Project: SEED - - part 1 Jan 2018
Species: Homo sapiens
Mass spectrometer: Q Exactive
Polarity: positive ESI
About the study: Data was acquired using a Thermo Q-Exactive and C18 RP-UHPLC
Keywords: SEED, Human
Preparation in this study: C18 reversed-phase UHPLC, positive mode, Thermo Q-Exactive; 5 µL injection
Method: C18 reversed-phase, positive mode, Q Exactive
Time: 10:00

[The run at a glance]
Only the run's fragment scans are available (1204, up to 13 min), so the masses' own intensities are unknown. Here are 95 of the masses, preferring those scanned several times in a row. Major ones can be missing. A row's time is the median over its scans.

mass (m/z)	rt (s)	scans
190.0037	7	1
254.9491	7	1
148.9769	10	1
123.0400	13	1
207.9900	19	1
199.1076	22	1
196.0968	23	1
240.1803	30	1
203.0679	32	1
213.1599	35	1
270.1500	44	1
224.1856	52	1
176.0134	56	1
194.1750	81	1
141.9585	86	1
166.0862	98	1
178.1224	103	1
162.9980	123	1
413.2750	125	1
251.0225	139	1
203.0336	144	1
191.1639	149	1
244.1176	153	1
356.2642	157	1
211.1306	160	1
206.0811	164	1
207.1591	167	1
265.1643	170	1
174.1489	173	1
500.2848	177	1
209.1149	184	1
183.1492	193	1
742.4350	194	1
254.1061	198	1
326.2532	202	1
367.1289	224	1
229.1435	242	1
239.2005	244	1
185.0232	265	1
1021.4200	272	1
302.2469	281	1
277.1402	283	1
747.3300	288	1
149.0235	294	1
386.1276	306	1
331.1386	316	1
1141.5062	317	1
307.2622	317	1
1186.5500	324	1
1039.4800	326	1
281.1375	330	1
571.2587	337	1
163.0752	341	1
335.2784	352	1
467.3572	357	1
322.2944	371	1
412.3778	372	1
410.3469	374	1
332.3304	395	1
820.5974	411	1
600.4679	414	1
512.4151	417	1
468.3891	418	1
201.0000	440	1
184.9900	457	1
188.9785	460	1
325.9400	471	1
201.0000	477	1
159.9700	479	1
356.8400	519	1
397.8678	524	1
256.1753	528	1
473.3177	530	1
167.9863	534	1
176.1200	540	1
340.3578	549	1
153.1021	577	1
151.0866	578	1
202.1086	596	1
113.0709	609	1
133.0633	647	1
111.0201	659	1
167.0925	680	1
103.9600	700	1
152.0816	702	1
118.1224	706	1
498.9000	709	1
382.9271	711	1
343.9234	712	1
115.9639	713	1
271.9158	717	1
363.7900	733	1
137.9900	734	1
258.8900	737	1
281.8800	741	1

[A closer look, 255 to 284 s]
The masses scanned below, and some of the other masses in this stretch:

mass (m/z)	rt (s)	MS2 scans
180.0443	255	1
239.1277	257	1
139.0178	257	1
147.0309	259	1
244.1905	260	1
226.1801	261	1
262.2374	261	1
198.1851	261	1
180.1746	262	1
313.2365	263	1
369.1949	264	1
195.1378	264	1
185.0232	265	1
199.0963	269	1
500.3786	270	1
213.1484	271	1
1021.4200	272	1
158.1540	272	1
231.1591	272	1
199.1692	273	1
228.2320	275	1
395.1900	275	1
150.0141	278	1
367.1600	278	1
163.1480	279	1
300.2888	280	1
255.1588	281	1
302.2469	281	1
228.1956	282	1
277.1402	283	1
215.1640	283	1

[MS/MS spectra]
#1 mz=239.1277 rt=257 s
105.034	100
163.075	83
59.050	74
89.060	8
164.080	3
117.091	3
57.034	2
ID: C13H19O4+; most likely C13H18O4 as [M+H]+. No structure assigned. Confidence 0.99.
Possible structures for C13H18O4 [M+H]+ (probability): 2-[2-(2-methoxyethoxy)ethoxy]-1-phenylethanone, COCCOCCOCC(=O)c1ccccc1 (0.14); 1-(2-hydroxypropoxy)propan-2-yl benzoate, CC(O)COCC(C)OC(=O)c1ccccc1 (0.09); none of these (0.77)
Fragment ions: 163.075 C10H11O2+ loss of C3H8O2; 105.034 C7H5O+ loss of C6H14O3; 89.060 C4H9O2+ loss of C9H10O2; 59.050 C3H7O+ loss of C10H12O3

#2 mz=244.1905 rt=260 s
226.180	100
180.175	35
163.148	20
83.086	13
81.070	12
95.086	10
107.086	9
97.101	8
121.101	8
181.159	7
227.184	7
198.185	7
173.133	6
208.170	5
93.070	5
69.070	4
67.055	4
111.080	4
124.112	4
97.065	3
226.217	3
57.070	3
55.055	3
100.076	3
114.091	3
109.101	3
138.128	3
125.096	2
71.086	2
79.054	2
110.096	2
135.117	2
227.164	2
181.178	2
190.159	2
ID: C13H26NO3+; most likely C13H25NO3 as [M+H]+. No structure assigned. Confidence 0.99. Class: Fatty Acyls.
Possible structures for C13H25NO3 [M+H]+ (probability): 13-amino-13-oxotridecanoic acid, NC(=O)CCCCCCCCCCCC(=O)O (in silico) (0.21); none of these (0.79)
Fragment ions: 226.180 C13H24NO2+ loss of H2O; 208.170 C13H22NO+ loss of 2 H2O; 198.185 C12H24NO+ loss of CH2O2; 181.159 C12H21O+ loss of CH5NO2; 180.175 C12H22N+ loss of CH2O2 + H2O; 173.133 C13H17+; 163.148 C12H19+; 121.101 C9H13+; 107.086 C8H11+; 97.101 C7H13+ loss of C6H13NO3; 95.086 C7H11+ loss of C6H15NO3; 93.070 C7H9+; 83.086 C6H11+ loss of C7H15NO3; 81.070 C6H9+ loss of C7H17NO3; 69.070 C5H9+ loss of C8H17NO3; 67.055 C5H7+ loss of C8H19NO3

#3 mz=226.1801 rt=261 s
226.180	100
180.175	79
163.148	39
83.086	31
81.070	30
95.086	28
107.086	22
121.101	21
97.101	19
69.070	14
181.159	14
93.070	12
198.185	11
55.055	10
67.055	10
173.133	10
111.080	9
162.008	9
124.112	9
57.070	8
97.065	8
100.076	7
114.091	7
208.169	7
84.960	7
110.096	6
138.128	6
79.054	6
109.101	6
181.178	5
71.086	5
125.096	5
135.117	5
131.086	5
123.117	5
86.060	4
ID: Comes out with scan 2, and the two masses fit one molecule, C13H25NO3, as [M+H]+ there and [M+H-H2O]+ here. That would make the ion C13H24NO2+.
Fragment ions: 226.180 C13H24NO2+ (precursor); 181.159 C12H21O+ loss of CH3NO; 180.175 C12H22N+ loss of CH2O2; 163.148 C12H19+ loss of CH5NO2; 138.128 C9H16N+ loss of C4H8O2; 135.117 C10H15+ loss of C3H9NO2; 125.096 C8H13O+ loss of C5H11NO; 124.112 C8H14N+ loss of C5H10O2; 123.117 C9H15+ loss of C4H9NO2; 121.101 C9H13+ loss of C4H11NO2; 114.091 C6H12NO+ loss of C7H12O; 111.080 C7H11O+ loss of C6H13NO; 110.096 C7H12N+ loss of C6H12O2; 109.101 C8H13+ loss of C5H11NO2; 107.086 C8H11+ loss of C5H13NO2; 100.076 C5H10NO+ loss of C8H14O; 97.101 C7H13+ loss of C6H11NO2; 97.065 C6H9O+ loss of C7H15NO; 95.086 C7H11+ loss of C6H13NO2; 93.070 C7H9+ loss of C6H15NO2; 83.086 C6H11+ loss of C7H13NO2; 81.070 C6H9+ loss of C7H15NO2; 79.054 C6H7+ loss of C7H17NO2; 71.086 C5H11+ loss of C8H13NO2; 69.070 C5H9+ loss of C8H15NO2; 67.055 C5H7+ loss of C8H17NO2; 57.070 C4H9+ loss of C9H15NO2; 55.055 C4H7+ loss of C9H17NO2

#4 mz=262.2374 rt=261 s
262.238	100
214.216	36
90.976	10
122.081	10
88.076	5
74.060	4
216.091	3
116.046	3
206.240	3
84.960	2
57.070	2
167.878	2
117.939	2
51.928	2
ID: Ion formula C14H32NO3+; adduct and structure open. Confidence 0.94. Class: Organonitrogen compounds.
Possible structures for C14H32NO3 [M]+ (probability): CCCCCCCCCC[N+](O)(CCO)CCO (in silico) (0.15); none of these (0.85)
Fragment ions: 262.238 C14H32NO3+ (precursor); 214.216 C13H28NO+ loss of CH4O2; 122.081 C4H12NO3+ loss of C10H20; 88.076 C4H10NO+ loss of C10H22O2; 74.060 C3H8NO+ loss of C11H24O2; 57.070 C4H9+

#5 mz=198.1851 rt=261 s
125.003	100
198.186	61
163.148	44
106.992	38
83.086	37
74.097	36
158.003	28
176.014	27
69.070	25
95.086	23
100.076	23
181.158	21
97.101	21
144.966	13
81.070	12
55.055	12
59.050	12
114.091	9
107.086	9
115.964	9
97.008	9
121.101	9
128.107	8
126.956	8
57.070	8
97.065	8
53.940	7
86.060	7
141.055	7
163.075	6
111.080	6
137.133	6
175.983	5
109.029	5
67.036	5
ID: Ion formula probably C12H24NO+. Confidence 0.79.
Fragment ions: 198.186 C12H24NO+ (precursor); 181.158 C12H21O+ loss of NH3; 163.148 C12H19+ loss of H2O + NH3; 137.133 C10H17+ loss of C2H7NO; 128.107 C7H14NO+ loss of C5H10; 121.101 C9H13+; 114.091 C6H12NO+ loss of C6H12; 111.080 C7H11O+ loss of C5H13N; 107.086 C8H11+; 100.076 C5H10NO+ loss of C7H14; 97.101 C7H13+ loss of C5H11NO; 97.065 C6H9O+ loss of C6H15N; 95.086 C7H11+ loss of C5H13NO; 86.060 C4H8NO+ loss of C8H16; 83.086 C6H11+ loss of C6H13NO; 81.070 C6H9+ loss of C6H15NO; 74.097 C4H12N+ loss of C8H12O; 69.070 C5H9+ loss of C7H15NO; 59.050 C3H7O+ loss of C9H17N; 57.070 C4H9+ loss of C8H15NO; 55.055 C4H7+ loss of C8H17NO

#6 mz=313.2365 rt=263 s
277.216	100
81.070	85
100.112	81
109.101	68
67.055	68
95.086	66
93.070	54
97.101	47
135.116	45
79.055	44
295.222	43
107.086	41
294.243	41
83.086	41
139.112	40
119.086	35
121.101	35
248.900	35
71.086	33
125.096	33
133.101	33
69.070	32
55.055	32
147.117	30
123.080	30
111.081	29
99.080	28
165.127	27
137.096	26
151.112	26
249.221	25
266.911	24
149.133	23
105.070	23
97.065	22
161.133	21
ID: Ion formula C18H33O4+; adduct and structure open. Confidence 1.00.
Fragment ions: 277.216 C18H29O2+ loss of 2 H2O; 249.221 C17H29O+ loss of CH2O2 + H2O; 165.127 C11H17O+ loss of C7H16O3; 161.133 C12H17+; 151.112 C10H15O+ loss of C8H18O3; 149.133 C11H17+ loss of C7H16O4; 147.117 C11H15+; 139.112 C9H15O+ loss of C9H18O3; 137.096 C9H13O+ loss of C9H20O3; 135.116 C10H15+ loss of C8H18O4; 133.101 C10H13+; 125.096 C8H13O+ loss of C10H20O3; 123.080 C8H11O+ loss of C10H22O3; 121.101 C9H13+ loss of C9H20O4; 119.086 C9H11+; 111.081 C7H11O+; 109.101 C8H13+; 107.086 C8H11+; 105.070 C8H9+; 99.080 C6H11O+; 97.101 C7H13+; 97.065 C6H9O+; 95.086 C7H11+; 93.070 C7H9+; 83.086 C6H11+; 81.070 C6H9+; 79.055 C6H7+; 71.086 C5H11+; 69.070 C5H9+; 67.055 C5H7+; 55.055 C4H7+

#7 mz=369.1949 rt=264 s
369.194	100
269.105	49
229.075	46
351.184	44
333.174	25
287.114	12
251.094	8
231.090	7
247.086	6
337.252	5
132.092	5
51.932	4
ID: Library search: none. No confident formula. Neutral losses: H2O to 351.184, 2 H2O to 333.174.

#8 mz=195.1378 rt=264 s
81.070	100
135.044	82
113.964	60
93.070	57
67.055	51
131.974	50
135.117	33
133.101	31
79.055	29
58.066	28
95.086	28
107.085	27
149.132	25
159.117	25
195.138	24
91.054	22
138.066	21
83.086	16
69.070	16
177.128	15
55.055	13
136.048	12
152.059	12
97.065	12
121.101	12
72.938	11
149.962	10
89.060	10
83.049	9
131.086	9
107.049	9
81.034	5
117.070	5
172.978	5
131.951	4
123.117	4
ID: Ion formula C12H19O2+; adduct and structure open. Confidence 1.00.
Fragment ions: 195.138 C12H19O2+ (precursor); 177.128 C12H17O+ loss of H2O; 159.117 C12H15+ loss of 2 H2O; 149.132 C11H17+ loss of CH2O2; 135.117 C10H15+ loss of C2H4O2; 133.101 C10H13+ loss of C2H6O2; 131.086 C10H11+; 121.101 C9H13+ loss of C3H6O2; 117.070 C9H9+; 107.085 C8H11+ loss of C4H8O2; 107.049 C7H7O+ loss of C5H12O; 97.065 C6H9O+ loss of C6H10O; 95.086 C7H11+ loss of C5H8O2; 93.070 C7H9+ loss of C5H10O2; 91.054 C7H7+ loss of C5H12O2; 83.086 C6H11+ loss of C6H8O2; 83.049 C5H7O+ loss of C7H12O; 81.070 C6H9+ loss of C6H10O2; 81.034 C5H5O+ loss of C7H14O; 79.055 C6H7+ loss of C6H12O2; 69.070 C5H9+ loss of C7H10O2; 67.055 C5H7+ loss of C7H12O2; 55.055 C4H7+ loss of C8H12O2

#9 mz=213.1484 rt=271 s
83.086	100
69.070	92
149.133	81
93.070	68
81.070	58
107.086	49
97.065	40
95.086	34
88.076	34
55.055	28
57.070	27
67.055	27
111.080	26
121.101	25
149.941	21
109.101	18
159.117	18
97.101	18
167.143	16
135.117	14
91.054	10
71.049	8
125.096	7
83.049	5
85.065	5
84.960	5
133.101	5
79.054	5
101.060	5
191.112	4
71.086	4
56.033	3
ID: C12H22O4, seen as [M+H-H2O]+. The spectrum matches Dodecanedioic acid, C(CCCCCCCCC(=O)O)CC(=O)O (MSI level 2). Shorthand FA 12:1;O2. Chain isomers are possible. Belongs to Lipids and lipid-like molecules > Fatty Acyls.
Fragment ions: 167.143 C11H19O+ loss of CH2O2; 159.117 C12H15+ loss of 3 H2O; 149.133 C11H17+ loss of CH2O2 + H2O; 135.117 C10H15+ loss of C2H6O3; 133.101 C10H13+; 125.096 C8H13O+ loss of C4H8O2; 121.101 C9H13+ loss of C3H8O3; 111.080 C7H11O+ loss of C5H10O2; 109.101 C8H13+ loss of C4H8O3; 107.086 C8H11+ loss of C4H10O3; 97.101 C7H13+ loss of C5H8O3; 97.065 C6H9O+ loss of C6H12O2; 95.086 C7H11+ loss of C5H10O3; 93.070 C7H9+ loss of C5H12O3; 91.054 C7H7+; 85.065 C5H9O+ loss of C7H12O2; 83.086 C6H11+ loss of C6H10O3; 83.049 C5H7O+ loss of C7H14O2; 81.070 C6H9+ loss of C6H12O3; 79.054 C6H7+ loss of C6H14O3; 71.086 C5H11+ loss of C7H10O3; 71.049 C4H7O+ loss of C8H14O2; 69.070 C5H9+ loss of C7H12O3; 67.055 C5H7+ loss of C7H14O3; 57.070 C4H9+ loss of C8H12O3; 55.055 C4H7+ loss of C8H14O3

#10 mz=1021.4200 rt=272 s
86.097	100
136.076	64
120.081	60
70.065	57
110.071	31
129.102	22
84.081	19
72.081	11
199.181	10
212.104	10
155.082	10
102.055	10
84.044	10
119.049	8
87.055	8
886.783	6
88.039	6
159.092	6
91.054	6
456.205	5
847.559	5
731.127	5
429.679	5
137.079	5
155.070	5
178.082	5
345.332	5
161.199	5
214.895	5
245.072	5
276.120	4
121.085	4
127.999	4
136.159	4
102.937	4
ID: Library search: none. No confident formula. Small ions: 159.092 C10H11N2+, 155.082 C7H11N2O2+, 136.076 C8H10NO+, 129.102 C6H13N2O+, 120.081 C8H10N+, 110.071 C5H8N3+, 102.055 C4H8NO2+, 91.054 C7H7+, 88.039 C3H6NO2+, 87.055 C3H7N2O+, 86.097 C5H12N+, 84.081 C5H10N+, 84.044 C4H6NO+, 72.081 C4H10N+, 70.065 C4H8N+. Possible markers: 136.076 (tyrosine immonium), 120.081 (phenylalanine immonium), 110.071 (histidine immonium).

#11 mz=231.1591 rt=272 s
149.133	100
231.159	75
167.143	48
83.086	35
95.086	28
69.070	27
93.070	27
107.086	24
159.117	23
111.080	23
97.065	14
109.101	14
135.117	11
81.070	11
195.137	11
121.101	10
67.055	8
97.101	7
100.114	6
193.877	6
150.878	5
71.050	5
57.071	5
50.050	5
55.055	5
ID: Comes out with scan 9, and together they fit one molecule, C12H22O4, as [M+H-H2O]+ there and [M+H]+ here. [M+H]+ of Dodecanedioic acid (C12H22O4); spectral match. C(CCCCCCCC(=O)O)CCC(=O)O The spectrum does not place double bonds or branches. Compound class: Lipids and lipid-like molecules > Fatty Acyls.
Fragment ions: 231.159 C12H23O4+ (precursor); 167.143 C11H19O+ loss of CH2O2 + H2O; 159.117 C12H15+; 149.133 C11H17+; 135.117 C10H15+; 121.101 C9H13+; 111.080 C7H11O+ loss of C5H12O3; 109.101 C8H13+ loss of C4H10O4; 107.086 C8H11+; 97.101 C7H13+ loss of C5H10O4; 97.065 C6H9O+ loss of C6H14O3; 95.086 C7H11+ loss of C5H12O4; 93.070 C7H9+; 83.086 C6H11+ loss of C6H12O4; 81.070 C6H9+ loss of C6H14O4; 71.050 C4H7O+ loss of C8H16O3; 69.070 C5H9+ loss of C7H14O4; 67.055 C5H7+ loss of C7H16O4; 57.071 C4H9+ loss of C8H14O4; 55.055 C4H7+ loss of C8H16O4

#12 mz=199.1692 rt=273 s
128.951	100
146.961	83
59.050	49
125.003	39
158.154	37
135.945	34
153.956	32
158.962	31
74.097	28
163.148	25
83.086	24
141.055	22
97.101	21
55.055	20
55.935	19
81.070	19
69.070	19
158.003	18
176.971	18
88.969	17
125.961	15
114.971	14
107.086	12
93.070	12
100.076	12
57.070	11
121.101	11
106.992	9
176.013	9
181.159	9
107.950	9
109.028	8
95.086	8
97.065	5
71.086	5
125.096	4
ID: C12H23O2+; most likely C12H22O2 as [M+H]+. No structure assigned. Much of the strong signal is not assigned to this ion.

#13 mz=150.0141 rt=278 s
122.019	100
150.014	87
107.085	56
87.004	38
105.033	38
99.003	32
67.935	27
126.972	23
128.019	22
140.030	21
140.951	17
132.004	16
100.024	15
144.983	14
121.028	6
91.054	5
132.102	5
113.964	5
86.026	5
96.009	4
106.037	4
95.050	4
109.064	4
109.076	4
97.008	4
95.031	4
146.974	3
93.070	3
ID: Probably not a sample metabolite as such: magnesium adduct ion, MgC4H7O3Na+. Confidence 0.51.

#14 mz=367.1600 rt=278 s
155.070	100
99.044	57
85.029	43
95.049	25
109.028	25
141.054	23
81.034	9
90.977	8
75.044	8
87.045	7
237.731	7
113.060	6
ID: Ion formula probably C15H27O10+. Confidence 0.88.
Fragment ions: 155.070 C8H11O3+; 141.054 C7H9O3+; 113.060 C6H9O2+; 109.028 C6H5O2+; 99.044 C5H7O2+; 95.049 C6H7O+; 87.045 C4H7O2+; 85.029 C4H5O2+; 81.034 C5H5O+; 75.044 C3H7O2+

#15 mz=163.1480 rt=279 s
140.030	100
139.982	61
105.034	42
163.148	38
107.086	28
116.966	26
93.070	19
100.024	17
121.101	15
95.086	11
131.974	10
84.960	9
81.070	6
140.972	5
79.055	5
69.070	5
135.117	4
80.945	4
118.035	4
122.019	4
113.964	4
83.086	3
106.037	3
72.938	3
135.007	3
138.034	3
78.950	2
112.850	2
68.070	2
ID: Ion formula C12H19+; adduct and structure open. Another ion of the same compound would help confirm this. Much of the strong signal is not assigned to this ion.

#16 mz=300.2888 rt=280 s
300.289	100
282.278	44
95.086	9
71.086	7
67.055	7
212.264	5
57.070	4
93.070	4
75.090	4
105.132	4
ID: Ion formula C18H38NO2+; adduct and structure open. Confidence 0.98.
Fragment ions: 300.289 C18H38NO2+ (precursor); 282.278 C18H36NO+ loss of H2O; 95.086 C7H11+; 93.070 C7H9+; 71.086 C5H11+; 67.055 C5H7+; 57.070 C4H9+

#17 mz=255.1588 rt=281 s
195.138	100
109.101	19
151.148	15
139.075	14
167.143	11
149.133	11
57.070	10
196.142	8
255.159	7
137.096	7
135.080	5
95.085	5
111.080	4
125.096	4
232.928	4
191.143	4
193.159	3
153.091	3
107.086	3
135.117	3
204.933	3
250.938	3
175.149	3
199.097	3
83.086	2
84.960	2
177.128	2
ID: C14H23O4+; most likely C14H22O4 as [M+H]+. No structure assigned. Confidence 0.91.
Fragment ions: 255.159 C14H23O4+ (precursor); 195.138 C12H19O2+ loss of C2H4O2; 167.143 C11H19O+ loss of C3H4O3; 151.148 C11H19+ loss of C3H4O4; 149.133 C11H17+ loss of C3H6O4; 139.075 C8H11O2+ loss of C6H12O2; 137.096 C9H13O+ loss of C5H10O3; 135.080 C9H11O+ loss of C5H12O3; 125.096 C8H13O+ loss of C6H10O3; 111.080 C7H11O+ loss of C7H12O3; 109.101 C8H13+ loss of C6H10O4; 95.085 C7H11+ loss of C7H12O4; 57.070 C4H9+ loss of C10H14O4

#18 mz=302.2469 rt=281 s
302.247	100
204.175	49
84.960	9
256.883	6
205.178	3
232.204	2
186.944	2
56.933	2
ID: Ion formula C20H32NO+; adduct and structure open. This scan alone may not settle the call. Confidence 0.98.
Fragment ions: 302.247 C20H32NO+ (precursor); 204.175 C14H22N+ loss of C6H10O

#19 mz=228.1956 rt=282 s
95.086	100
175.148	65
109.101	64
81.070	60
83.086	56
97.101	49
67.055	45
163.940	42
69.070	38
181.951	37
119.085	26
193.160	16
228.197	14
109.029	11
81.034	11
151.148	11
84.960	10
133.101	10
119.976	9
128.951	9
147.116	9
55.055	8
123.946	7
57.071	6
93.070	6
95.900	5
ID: Ion formula C13H26NO2+; adduct and structure open. Confidence 1.00.
Fragment ions: 228.197 C13H26NO2+ (precursor); 193.160 C13H21O+ loss of H2O + NH3; 175.148 C13H19+ loss of 2 H2O + NH3; 151.148 C11H19+ loss of C2H7NO2; 133.101 C10H13+; 119.085 C9H11+; 109.101 C8H13+ loss of C5H13NO2; 97.101 C7H13+ loss of C6H13NO2; 95.086 C7H11+ loss of C6H15NO2; 93.070 C7H9+; 83.086 C6H11+ loss of C7H15NO2; 81.070 C6H9+ loss of C7H17NO2; 81.034 C5H5O+; 69.070 C5H9+ loss of C8H17NO2; 67.055 C5H7+ loss of C8H19NO2; 57.071 C4H9+ loss of C9H17NO2; 55.055 C4H7+ loss of C9H19NO2

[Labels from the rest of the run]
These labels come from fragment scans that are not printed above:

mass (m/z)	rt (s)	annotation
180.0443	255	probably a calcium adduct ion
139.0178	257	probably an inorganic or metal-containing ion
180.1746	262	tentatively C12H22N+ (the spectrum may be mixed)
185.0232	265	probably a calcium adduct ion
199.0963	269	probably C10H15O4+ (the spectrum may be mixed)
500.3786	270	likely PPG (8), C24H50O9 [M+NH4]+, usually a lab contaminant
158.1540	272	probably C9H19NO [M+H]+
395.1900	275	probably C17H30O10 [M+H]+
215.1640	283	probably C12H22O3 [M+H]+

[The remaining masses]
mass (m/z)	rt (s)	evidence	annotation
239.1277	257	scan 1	probably C13H18O4 [M+H]+
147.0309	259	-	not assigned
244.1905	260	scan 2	probably C13H25NO3 [M+H]+
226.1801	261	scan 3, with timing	probably [M+H-H2O]+ of the molecule that gives 244.1905 (C13H25NO3)
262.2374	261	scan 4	C14H32NO3+
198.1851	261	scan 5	tentatively C12H24NO+
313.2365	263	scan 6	C18H33O4+
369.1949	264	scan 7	not assigned
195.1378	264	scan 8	C12H19O2+
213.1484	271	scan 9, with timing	probably [M+H-H2O]+ of the molecule that gives 231.1591 (putatively Dodecanedioic acid or an isomer)
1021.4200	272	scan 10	not assigned
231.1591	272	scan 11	putatively Dodecanedioic acid or an isomer, C12H22O4 [M+H]+
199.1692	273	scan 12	probably C12H22O2 [M+H]+ (the spectrum may be mixed)
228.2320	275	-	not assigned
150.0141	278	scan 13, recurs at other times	probably a magnesium adduct ion (perhaps background, or a peak's tail)
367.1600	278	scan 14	tentatively C15H27O10+
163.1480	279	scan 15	probably C12H19+ (the spectrum may be mixed)
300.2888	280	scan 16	C18H38NO2+
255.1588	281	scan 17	probably C14H22O4 [M+H]+
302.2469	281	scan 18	probably C20H32NO+
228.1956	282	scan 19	C13H26NO2+
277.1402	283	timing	probably [M+Na]+ of the molecule that gives 255.1588 (C14H22O4)

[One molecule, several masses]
- At 260 s, 2 masses probably come from one molecule, C13H25NO3: 244.1905 [M+H]+ and 226.1801 [M+H-H2O]+.
- At 272 s, 2 masses probably come from one molecule, putatively Dodecanedioic acid or an isomer (C12H22O4): 231.1591 [M+H]+ and 213.1484 [M+H-H2O]+.
- At 281 s, 2 masses probably come from one molecule, C14H22O4: 255.1588 [M+H]+ and 277.1402 [M+Na]+.